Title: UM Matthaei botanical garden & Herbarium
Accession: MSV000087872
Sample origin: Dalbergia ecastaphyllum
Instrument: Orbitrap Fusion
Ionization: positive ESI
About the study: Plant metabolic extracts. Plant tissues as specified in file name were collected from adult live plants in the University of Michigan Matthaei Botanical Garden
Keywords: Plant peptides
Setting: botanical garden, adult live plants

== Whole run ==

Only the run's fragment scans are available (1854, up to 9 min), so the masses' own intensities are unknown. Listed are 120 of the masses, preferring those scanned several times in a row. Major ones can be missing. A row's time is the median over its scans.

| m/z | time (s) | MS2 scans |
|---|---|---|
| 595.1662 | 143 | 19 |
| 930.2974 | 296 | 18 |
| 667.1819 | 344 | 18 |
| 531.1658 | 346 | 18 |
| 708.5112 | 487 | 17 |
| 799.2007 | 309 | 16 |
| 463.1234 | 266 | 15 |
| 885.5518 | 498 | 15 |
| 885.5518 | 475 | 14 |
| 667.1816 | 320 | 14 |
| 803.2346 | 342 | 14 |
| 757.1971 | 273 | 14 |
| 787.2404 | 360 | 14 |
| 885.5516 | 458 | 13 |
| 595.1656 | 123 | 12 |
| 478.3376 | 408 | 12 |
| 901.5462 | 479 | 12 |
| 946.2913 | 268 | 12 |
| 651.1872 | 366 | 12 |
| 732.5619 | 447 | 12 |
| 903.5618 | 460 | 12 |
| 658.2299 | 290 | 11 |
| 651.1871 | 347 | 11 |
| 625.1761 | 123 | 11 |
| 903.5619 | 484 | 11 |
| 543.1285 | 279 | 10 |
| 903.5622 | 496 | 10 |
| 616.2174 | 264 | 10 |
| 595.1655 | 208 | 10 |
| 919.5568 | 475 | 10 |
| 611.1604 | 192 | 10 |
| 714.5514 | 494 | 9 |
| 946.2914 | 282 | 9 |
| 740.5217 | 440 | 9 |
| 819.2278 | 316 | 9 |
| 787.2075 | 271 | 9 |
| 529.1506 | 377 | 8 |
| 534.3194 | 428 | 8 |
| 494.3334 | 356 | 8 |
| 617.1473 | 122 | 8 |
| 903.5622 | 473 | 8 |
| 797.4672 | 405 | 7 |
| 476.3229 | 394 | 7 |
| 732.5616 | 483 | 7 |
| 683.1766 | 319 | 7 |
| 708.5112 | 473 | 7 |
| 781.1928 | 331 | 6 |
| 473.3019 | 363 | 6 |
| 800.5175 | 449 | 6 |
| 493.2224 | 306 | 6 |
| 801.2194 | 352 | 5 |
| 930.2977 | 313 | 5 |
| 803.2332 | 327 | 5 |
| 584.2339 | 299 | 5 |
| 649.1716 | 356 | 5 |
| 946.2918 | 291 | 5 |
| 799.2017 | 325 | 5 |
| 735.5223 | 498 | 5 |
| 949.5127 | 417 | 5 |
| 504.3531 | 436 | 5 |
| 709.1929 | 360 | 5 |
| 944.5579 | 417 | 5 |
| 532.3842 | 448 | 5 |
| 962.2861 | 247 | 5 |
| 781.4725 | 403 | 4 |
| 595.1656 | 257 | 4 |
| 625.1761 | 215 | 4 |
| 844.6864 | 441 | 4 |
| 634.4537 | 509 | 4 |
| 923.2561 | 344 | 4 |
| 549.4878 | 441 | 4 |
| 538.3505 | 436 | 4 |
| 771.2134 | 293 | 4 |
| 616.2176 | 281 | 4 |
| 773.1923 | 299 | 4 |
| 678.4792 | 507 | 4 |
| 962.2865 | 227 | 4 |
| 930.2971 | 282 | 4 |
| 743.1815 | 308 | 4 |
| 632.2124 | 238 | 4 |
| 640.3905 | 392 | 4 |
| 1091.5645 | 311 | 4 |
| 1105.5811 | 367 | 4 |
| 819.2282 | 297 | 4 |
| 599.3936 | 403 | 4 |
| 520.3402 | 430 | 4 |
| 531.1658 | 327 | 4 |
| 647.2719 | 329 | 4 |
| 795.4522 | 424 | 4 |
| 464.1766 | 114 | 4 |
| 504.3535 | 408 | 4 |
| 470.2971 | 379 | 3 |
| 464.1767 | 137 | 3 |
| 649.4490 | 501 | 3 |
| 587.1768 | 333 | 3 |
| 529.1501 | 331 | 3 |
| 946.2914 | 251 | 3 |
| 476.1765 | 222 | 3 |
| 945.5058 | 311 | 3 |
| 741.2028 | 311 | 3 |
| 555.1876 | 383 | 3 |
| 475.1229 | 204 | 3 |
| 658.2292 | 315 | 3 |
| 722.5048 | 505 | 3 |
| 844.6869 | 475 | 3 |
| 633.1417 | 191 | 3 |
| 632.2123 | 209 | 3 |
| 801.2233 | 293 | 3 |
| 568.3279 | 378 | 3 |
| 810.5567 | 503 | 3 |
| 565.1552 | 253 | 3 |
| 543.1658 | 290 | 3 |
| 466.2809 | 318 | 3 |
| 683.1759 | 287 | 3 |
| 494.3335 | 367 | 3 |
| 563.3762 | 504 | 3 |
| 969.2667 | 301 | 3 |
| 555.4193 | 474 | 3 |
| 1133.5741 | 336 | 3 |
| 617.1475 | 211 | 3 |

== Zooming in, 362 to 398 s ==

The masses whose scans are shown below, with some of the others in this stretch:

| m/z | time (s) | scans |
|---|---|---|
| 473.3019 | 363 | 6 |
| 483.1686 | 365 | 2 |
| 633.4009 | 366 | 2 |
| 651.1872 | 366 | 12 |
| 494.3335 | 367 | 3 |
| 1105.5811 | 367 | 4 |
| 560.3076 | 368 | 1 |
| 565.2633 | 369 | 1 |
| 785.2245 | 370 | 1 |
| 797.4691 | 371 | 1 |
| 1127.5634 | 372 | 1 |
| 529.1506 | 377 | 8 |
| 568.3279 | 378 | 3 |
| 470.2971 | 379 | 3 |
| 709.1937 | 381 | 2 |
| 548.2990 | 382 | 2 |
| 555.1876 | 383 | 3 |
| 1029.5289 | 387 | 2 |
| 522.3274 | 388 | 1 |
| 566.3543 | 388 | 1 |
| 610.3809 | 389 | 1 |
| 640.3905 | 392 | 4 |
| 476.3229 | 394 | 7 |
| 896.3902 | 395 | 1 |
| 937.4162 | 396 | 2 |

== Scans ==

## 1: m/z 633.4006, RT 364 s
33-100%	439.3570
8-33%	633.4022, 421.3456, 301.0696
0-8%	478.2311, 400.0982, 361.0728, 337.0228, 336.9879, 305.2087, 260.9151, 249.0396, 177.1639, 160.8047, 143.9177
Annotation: Likely formula C36H56O9 ([M+H]+, ion C36H57O9+). Estimated probability 0.83.
Annotated peaks: 421.3456 C30H45O+; 439.3570 C30H47O2+; 633.4022 C36H57O9+ (precursor)
Possible structures for C36H56O9 [M+H]+ (probability): 0.15 CC1(CO)CCC2(C)CCC3(C)C(=CC(=O)C4C5(C)CCC(OC6OC(C(=O)O)C(O)C(O)C6O)C(C)(C)C5CCC43C)C2C1 (in silico); 0.04 Cloversaponin I, CC1(C)CC(=O)C2(C)CCC3(C)C(=CCC4C5(C)CCC(OC6OC(C(=O)O)C(O)C(O)C6O)C(C)(CO)C5CCC43C)C2C1; 0.81 none of these

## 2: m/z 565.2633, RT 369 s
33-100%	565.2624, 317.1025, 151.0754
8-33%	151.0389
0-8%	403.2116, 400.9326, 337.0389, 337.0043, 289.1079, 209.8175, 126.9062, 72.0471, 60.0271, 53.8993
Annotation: Likely formula C29H40O11 ([M+H]+, ion C29H41O11+). This scan alone may not settle the call. Estimated probability 0.90.
Annotated peaks: 151.0389 C8H7O3+; 151.0754 C9H11O2+; 289.1079 C16H17O5+; 317.1025 C17H17O6+; 403.2116 C23H31O6+; 565.2624 C29H41O11+ (precursor)
Possible structures for C29H40O11 [M+H]+ (probability): 0.16 CC12CCC(=O)C=C1CCC1C2CCC2(C)C(C(=O)OC3OC(COC(=O)CC(=O)O)C(O)C(O)C3O)CCC12 (in silico); 0.84 none of these

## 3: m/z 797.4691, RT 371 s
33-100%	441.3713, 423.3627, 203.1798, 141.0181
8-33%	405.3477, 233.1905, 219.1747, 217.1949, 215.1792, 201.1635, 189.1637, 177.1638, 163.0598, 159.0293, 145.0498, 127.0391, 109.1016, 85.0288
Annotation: Tentatively Soyasaponin III, CC1(C)CC(O)C2(C)CCC3(C)C(=CCC4C5(C)CCC(OC6OC(C(=O)O)C(O)C(O)C6OC6OC(CO)C(O)C(O)C6O)C(C)(CO)C5CCC43C)C2C1 or a related isomer (C42H68O14, [M+H]+). Estimated probability 0.52.
Annotated peaks: 85.0288 C4H5O2+; 109.1016 C8H13+; 127.0391 C6H7O3+; 141.0181 C6H5O4+; 145.0498 C6H9O4+; 159.0293 C6H7O5+; 163.0598 C6H11O5+; 177.1638 C13H21+; 189.1637 C14H21+; 201.1635 C15H21+; 203.1798 C15H23+; 215.1792 C16H23+; 217.1949 C16H25+; 219.1747 C15H23O+; 233.1905 C16H25O+; 423.3627 C30H47O+
Possible structures for C42H68O14 [M+H]+ (probability): 0.29 Soyasaponin III, CC1(C)CC(O)C2(C)CCC3(C)C(=CCC4C5(C)CCC(OC6OC(C(=O)O)C(O)C(O)C6OC6OC(CO)C(O)C(O)C6O)C(C)(CO)C5CCC43C)C2C1; 0.71 none of these

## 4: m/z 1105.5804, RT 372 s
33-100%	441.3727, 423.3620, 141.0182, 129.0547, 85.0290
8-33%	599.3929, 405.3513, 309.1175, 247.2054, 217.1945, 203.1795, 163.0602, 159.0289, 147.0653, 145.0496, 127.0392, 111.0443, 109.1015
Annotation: Likely formula C54H88O23 ([M+H]+, ion C54H89O23+). Estimated probability 0.97. Likely class: Prenol lipids.
Annotated peaks: 85.0290 C4H5O2+; 109.1015 C8H13+; 111.0443 C6H7O2+; 127.0392 C6H7O3+; 129.0547 C6H9O3+; 141.0182 C6H5O4+; 145.0496 C6H9O4+; 147.0653 C6H11O4+; 159.0289 C6H7O5+; 163.0602 C6H11O5+; 203.1795 C15H23+; 217.1945 C16H25+; 247.2054 C17H27O+; 309.1175 C12H21O9+; 405.3513 C30H45+; 423.3620 C30H47O+; 441.3727 C30H49O2+
Possible structures for C54H88O23 [M+H]+ (probability): 0.26 Primulic acid, CC1OC(OC2C(OC3CCC4(C)C(CCC5(C)C4CC=C4C6CC(C)(C)CCC6(CO)C(O)CC45C)C3(C)C)OC(C(=O)O)C(OC3OC(COC4OC(CO)C(O)C(O)C4O)C(O)C(O)C3O)C2O)C(O)C(O)C1O; 0.06 CC1OC(OC2C(OC3OC(CO)C(O)C(O)C3OC3OC(CO)C(O)C(O)C3O)OC(C(=O)OC3CCC4(C)C(CCC5(C)C4CC=C4C6CC(C)(C)CCC6(CO)C(O)CC45C)C3(C)C)C(O)C2O)C(O)C(O)C1O; 0.68 none of these

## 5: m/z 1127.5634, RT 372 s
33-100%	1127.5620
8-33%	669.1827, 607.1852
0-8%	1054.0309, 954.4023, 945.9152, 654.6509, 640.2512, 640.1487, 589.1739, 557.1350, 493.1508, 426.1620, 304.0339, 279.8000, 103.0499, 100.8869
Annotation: Comes out with scan 4, and the two masses fit one molecule, C54H88O23, as [M+H]+ there and [M+Na]+ here. That would make the ion C54H88NaO23+.

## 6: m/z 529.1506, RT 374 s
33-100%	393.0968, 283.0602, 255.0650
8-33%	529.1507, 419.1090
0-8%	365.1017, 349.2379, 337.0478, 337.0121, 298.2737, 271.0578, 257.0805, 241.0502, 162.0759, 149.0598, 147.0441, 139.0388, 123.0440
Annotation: Likely formula C30H24O9 ([M+H]+, ion C30H25O9+). This scan alone may not settle the call. Estimated probability 0.75.
Annotated peaks: 123.0440 C7H7O2+; 139.0388 C7H7O3+; 147.0441 C9H7O2+; 149.0598 C9H9O2+; 255.0650 C15H11O4+; 283.0602 C16H11O5+; 393.0968 C22H17O7+; 529.1507 C30H25O9+ (precursor)

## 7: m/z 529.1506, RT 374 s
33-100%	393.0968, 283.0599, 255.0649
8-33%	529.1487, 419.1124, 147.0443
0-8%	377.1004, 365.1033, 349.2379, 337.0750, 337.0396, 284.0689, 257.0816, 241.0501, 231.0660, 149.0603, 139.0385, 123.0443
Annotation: Likely formula C30H24O9 ([M+H]+, ion C30H25O9+). This scan alone may not settle the call. Estimated probability 0.78.
Annotated peaks: 123.0443 C7H7O2+; 139.0385 C7H7O3+; 147.0443 C9H7O2+; 149.0603 C9H9O2+; 255.0649 C15H11O4+; 257.0816 C15H13O4+; 283.0599 C16H11O5+; 393.0968 C22H17O7+; 419.1124 C24H19O7+; 529.1487 C30H25O9+ (precursor)

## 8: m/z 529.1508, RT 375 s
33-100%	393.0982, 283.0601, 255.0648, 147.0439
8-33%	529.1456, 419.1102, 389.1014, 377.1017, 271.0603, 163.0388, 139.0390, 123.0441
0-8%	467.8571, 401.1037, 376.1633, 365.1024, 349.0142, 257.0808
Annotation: Likely formula C30H24O9 ([M+H]+, ion C30H25O9+). This scan alone may not settle the call. Estimated probability 0.79.
Annotated peaks: 123.0441 C7H7O2+; 139.0390 C7H7O3+; 147.0439 C9H7O2+; 163.0388 C9H7O3+; 255.0648 C15H11O4+; 257.0808 C15H13O4+; 271.0603 C15H11O5+; 283.0601 C16H11O5+; 365.1024 C21H17O6+; 377.1017 C22H17O6+; 389.1014 C23H17O6+; 393.0982 C22H17O7+; 529.1456 C30H25O9+ (precursor)

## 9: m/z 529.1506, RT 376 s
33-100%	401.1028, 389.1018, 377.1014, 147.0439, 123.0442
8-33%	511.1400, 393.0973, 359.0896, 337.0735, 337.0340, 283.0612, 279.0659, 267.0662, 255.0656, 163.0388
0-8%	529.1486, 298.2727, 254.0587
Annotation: Likely formula C30H24O9 ([M+H]+, ion C30H25O9+). Estimated probability 0.86.
Annotated peaks: 123.0442 C7H7O2+; 147.0439 C9H7O2+; 163.0388 C9H7O3+; 255.0656 C15H11O4+; 267.0662 C16H11O4+; 279.0659 C17H11O4+; 283.0612 C16H11O5+; 377.1014 C22H17O6+; 389.1018 C23H17O6+; 393.0973 C22H17O7+; 401.1028 C24H17O6+; 511.1400 C30H23O8+ loss of H2O; 529.1486 C30H25O9+ (precursor)

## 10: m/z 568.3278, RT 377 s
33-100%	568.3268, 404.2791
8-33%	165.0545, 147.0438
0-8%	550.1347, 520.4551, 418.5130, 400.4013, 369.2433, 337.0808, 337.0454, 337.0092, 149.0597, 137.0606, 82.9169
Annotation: Candidate ion formulas, none certain: C33H46NO7+, score 0.22.

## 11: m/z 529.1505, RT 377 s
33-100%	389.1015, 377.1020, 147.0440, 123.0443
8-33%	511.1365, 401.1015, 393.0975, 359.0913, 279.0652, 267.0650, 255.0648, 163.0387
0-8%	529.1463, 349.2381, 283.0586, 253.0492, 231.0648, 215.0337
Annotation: Likely formula C30H24O9 ([M+H]+, ion C30H25O9+). Estimated probability 0.87.
Annotated peaks: 123.0443 C7H7O2+; 147.0440 C9H7O2+; 163.0387 C9H7O3+; 215.0337 C12H7O4+; 231.0648 C13H11O4+; 253.0492 C15H9O4+; 255.0648 C15H11O4+; 267.0650 C16H11O4+; 279.0652 C17H11O4+; 359.0913 C22H15O5+; 377.1020 C22H17O6+; 389.1015 C23H17O6+; 393.0975 C22H17O7+; 401.1015 C24H17O6+; 529.1463 C30H25O9+ (precursor)

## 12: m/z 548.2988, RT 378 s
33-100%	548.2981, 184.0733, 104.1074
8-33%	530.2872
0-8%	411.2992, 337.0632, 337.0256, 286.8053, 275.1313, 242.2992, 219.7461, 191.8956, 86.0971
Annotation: Tentative composition C26H47NO9P+. This spectrum alone may not be enough to confirm it. Estimated probability 0.72.
Annotated peaks: 86.0971 C5H12N+; 104.1074 C5H14NO+; 184.0733 C5H15NO4P+; 530.2872 C26H45NO8P+ loss of H2O; 548.2981 C26H47NO9P+ (precursor)

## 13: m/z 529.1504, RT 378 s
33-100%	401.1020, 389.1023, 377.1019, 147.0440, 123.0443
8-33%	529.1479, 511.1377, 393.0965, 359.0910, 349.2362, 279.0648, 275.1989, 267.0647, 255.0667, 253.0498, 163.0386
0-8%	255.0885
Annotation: Likely formula C30H24O9 ([M+H]+, ion C30H25O9+). Estimated probability 0.86.
Annotated peaks: 123.0443 C7H7O2+; 147.0440 C9H7O2+; 163.0386 C9H7O3+; 253.0498 C15H9O4+; 267.0647 C16H11O4+; 279.0648 C17H11O4+; 359.0910 C22H15O5+; 377.1019 C22H17O6+; 389.1023 C23H17O6+; 393.0965 C22H17O7+; 401.1020 C24H17O6+; 511.1377 C30H23O8+ loss of H2O; 529.1479 C30H25O9+ (precursor)

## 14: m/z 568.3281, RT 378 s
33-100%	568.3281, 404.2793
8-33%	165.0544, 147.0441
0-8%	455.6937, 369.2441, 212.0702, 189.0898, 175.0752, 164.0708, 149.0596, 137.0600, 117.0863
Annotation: No annotation.

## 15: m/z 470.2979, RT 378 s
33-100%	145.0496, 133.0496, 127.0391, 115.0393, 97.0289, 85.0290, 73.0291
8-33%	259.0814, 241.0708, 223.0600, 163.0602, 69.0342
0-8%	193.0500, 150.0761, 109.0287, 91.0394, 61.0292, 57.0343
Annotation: Likely formula C21H40O10 ([M+NH4]+, ion C21H44NO10+). Estimated probability 0.83. Likely class: Fatty Acyls.
Annotated peaks: 57.0343 C3H5O+; 61.0292 C2H5O2+; 69.0342 C4H5O+; 73.0291 C3H5O2+; 85.0290 C4H5O2+; 91.0394 C3H7O3+; 97.0289 C5H5O2+; 109.0287 C6H5O2+; 115.0393 C5H7O3+; 127.0391 C6H7O3+; 133.0496 C5H9O4+; 145.0496 C6H9O4+; 150.0761 C5H12NO4+; 163.0602 C6H11O5+; 223.0600 C11H11O5+; 241.0708 C11H13O6+

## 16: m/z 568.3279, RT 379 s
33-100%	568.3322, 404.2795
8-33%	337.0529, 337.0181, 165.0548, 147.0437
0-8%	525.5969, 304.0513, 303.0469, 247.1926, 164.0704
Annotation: Candidate ion formulas, none certain: C33H46NO7+, score 0.14.

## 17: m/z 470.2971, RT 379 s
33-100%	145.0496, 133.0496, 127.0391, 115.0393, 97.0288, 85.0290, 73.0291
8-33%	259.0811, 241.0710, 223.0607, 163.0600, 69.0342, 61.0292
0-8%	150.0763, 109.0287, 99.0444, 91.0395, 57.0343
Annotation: Likely formula C21H40O10 ([M+NH4]+, ion C21H44NO10+). Estimated probability 0.84.
Annotated peaks: 57.0343 C3H5O+; 61.0292 C2H5O2+; 69.0342 C4H5O+; 73.0291 C3H5O2+; 85.0290 C4H5O2+; 91.0395 C3H7O3+; 97.0288 C5H5O2+; 99.0444 C5H7O2+; 109.0287 C6H5O2+; 115.0393 C5H7O3+; 127.0391 C6H7O3+; 133.0496 C5H9O4+; 145.0496 C6H9O4+; 150.0763 C5H12NO4+; 163.0600 C6H11O5+; 223.0607 C11H11O5+; 241.0710 C11H13O6+

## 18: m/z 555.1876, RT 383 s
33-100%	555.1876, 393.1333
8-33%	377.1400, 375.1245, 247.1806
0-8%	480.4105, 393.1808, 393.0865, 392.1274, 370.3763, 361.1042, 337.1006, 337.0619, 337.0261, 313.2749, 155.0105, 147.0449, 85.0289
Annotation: Precursor loses C6H12O6 to 375.1245. By mass alone: 85.0289 C4H5O2+.

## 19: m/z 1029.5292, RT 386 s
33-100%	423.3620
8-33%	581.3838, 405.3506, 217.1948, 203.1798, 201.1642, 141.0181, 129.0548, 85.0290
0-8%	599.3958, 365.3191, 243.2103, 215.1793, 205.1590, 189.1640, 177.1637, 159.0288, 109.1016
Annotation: [M+H]+ of C51H80O21; probably Pisumsaponin I, CC1OC(OC2C(OC3C(OC4CCC5(C)C(CCC6(C)C5CC=C5C7CC(C)(C)CC(OC(=O)CC(=O)O)C7(C)CCC56C)C4(C)CO)OC(C(=O)O)C(O)C3O)OC(CO)C(O)C2O)C(O)C(O)C1O or a near isomer. Estimated probability 0.84.
Annotated peaks: 85.0290 C4H5O2+; 109.1016 C8H13+; 129.0548 C6H9O3+; 141.0181 C6H5O4+; 159.0288 C6H7O5+; 177.1637 C13H21+; 189.1640 C14H21+; 201.1642 C15H21+; 203.1798 C15H23+; 205.1590 C14H21O+; 215.1793 C16H23+; 217.1948 C16H25+; 243.2103 C18H27+; 405.3506 C30H45+; 423.3620 C30H47O+; 581.3838 C36H53O6+; 599.3958 C36H55O7+
Possible structures for C51H80O21 [M+H]+ (probability): 0.08 Pisumsaponin I, CC1OC(OC2C(OC3C(OC4CCC5(C)C(CCC6(C)C5CC=C5C7CC(C)(C)CC(OC(=O)CC(=O)O)C7(C)CCC56C)C4(C)CO)OC(C(=O)O)C(O)C3O)OC(CO)C(O)C2O)C(O)C(O)C1O; 0.06 3-(4'O-Malonyl)Rha(1-2)Gal(1-2)GluA-Soyasaponenol B( NMR), CC1OC(OC2C(OC3C(OC4CCC5(C)C(CCC6(C)C5CC=C5C7CC(C)(C)CC(O)C7(C)CCC56C)C4(C)CO)OC(C(=O)O)C(O)C3O)OC(CO)C(O)C2O)C(O)C(O)C1OC(=O)CC(=O)O; 0.86 none of these

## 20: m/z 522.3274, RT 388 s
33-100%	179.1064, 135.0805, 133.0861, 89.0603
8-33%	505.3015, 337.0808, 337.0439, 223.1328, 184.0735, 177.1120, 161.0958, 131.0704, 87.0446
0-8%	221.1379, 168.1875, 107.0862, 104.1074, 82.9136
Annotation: Likely formula C25H44O10 ([M+NH4]+, ion C25H48NO10+). Estimated probability 0.84.
Annotated peaks: 87.0446 C4H7O2+; 89.0603 C4H9O2+; 107.0862 C8H11+; 131.0704 C6H11O3+; 133.0861 C6H13O3+; 135.0805 C9H11O+; 161.0958 C11H13O+; 177.1120 C8H17O4+; 179.1064 C11H15O2+; 221.1379 C10H21O5+; 223.1328 C13H19O3+; 505.3015 C25H45O10+ loss of NH3
Possible structures for C25H44O10 [M+NH4]+ (probability): 0.39 Cc1ccc(OCCOCCOCCOCCOCCOCCOCCOCCOCCO)cc1; 0.06 OCCOCCOCCOCCOCCOCCOCCOCCOCCOCc1ccccc1; 0.55 none of these

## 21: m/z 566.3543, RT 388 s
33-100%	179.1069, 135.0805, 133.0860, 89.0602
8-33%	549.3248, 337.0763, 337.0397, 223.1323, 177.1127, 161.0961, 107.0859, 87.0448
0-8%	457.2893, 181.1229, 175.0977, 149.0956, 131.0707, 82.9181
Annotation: Likely formula C27H48O11 ([M+NH4]+, ion C27H52NO11+). This scan alone may not settle the call. Estimated probability 0.85.
Annotated peaks: 87.0448 C4H7O2+; 89.0602 C4H9O2+; 107.0859 C8H11+; 131.0707 C6H11O3+; 133.0860 C6H13O3+; 135.0805 C9H11O+; 149.0956 C10H13O+; 161.0961 C11H13O+; 177.1127 C8H17O4+; 179.1069 C11H15O2+; 181.1229 C11H17O2+; 223.1323 C13H19O3+

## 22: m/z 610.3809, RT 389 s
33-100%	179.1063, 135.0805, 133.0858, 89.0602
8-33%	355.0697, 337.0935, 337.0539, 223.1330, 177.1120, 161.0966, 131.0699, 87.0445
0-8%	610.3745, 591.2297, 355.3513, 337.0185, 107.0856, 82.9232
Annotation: By mass alone: 135.0805 C9H11O+, 133.0858 C6H13O3+, 131.0699 C6H11O3+, 107.0856 C8H11+, 89.0602 C4H9O2+, 87.0445 C4H7O2+. Candidate ion formulas, none certain: C29H56NO12+, score 0.09.

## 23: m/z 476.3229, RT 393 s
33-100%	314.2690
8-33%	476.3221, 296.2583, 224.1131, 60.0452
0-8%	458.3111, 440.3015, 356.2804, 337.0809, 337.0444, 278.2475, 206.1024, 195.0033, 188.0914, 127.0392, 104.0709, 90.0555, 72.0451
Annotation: Candidate ion formulas, none certain: C24H46NO8+, score 0.64. If right, neutral C24H45NO8, [M+H]+. Under C24H46NO8+: fragment formulas: 356.2804 C20H38NO4+, 314.2690 C18H36NO3+, 296.2583 C18H34NO2+, 278.2475 C18H32NO+, 224.1131 C8H18NO6+, 206.1024 C8H16NO5+, 104.0709 C4H10NO2+, 72.0451 C3H6NO+, 60.0452 C2H6NO+.

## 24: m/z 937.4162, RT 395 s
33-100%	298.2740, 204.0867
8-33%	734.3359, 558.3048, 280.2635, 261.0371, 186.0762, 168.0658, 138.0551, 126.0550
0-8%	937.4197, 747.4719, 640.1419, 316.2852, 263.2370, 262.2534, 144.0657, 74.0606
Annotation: Precursor loses C8H13NO5 to 734.3359. By mass alone: 168.0658 C8H10NO3+, 138.0551 C7H8NO2+, 126.0550 C6H8NO2+.

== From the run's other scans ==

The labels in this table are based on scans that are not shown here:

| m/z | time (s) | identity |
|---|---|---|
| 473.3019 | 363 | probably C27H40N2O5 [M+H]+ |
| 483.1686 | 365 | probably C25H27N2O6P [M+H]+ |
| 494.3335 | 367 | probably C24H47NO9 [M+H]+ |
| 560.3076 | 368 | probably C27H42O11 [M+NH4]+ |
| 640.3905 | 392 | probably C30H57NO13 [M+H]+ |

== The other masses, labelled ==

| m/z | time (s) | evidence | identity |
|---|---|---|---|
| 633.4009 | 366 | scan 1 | probably C36H56O9 [M+H]+ |
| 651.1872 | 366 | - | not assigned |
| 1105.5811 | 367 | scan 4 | probably C54H88O23 [M+H]+ |
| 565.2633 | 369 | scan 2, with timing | probably C29H40O11 [M+H]+, though it may just be [M+Na]+ of the molecule that gives 560.3076 (C27H42O11) |
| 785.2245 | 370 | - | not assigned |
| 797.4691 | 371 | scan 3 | tentatively Soyasaponin III or an isomer, C42H68O14 [M+H]+ |
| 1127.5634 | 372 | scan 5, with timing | probably [M+Na]+ of the molecule that gives 1105.5811 (C54H88O23) |
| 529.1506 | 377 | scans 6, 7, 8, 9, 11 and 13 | probably C30H24O9 [M+H]+ |
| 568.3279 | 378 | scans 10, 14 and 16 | not assigned |
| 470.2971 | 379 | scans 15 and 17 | probably C21H40O10 [M+NH4]+ |
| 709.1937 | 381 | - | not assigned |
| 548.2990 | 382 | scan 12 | tentatively C26H47NO9P+ |
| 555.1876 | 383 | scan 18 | not assigned |
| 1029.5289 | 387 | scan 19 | likely Pisumsaponin I or an isomer, C51H80O21 [M+H]+ |
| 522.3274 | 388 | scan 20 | probably C25H44O10 [M+NH4]+ |
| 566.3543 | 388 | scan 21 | probably C27H48O11 [M+NH4]+ |
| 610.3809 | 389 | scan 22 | not assigned |
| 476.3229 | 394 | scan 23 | not assigned |
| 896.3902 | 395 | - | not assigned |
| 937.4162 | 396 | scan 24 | not assigned |

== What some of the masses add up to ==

- At 367 s, 2 masses probably come from one molecule, C54H88O23: 1105.5811 [M+H]+ and 1127.5634 [M+Na]+.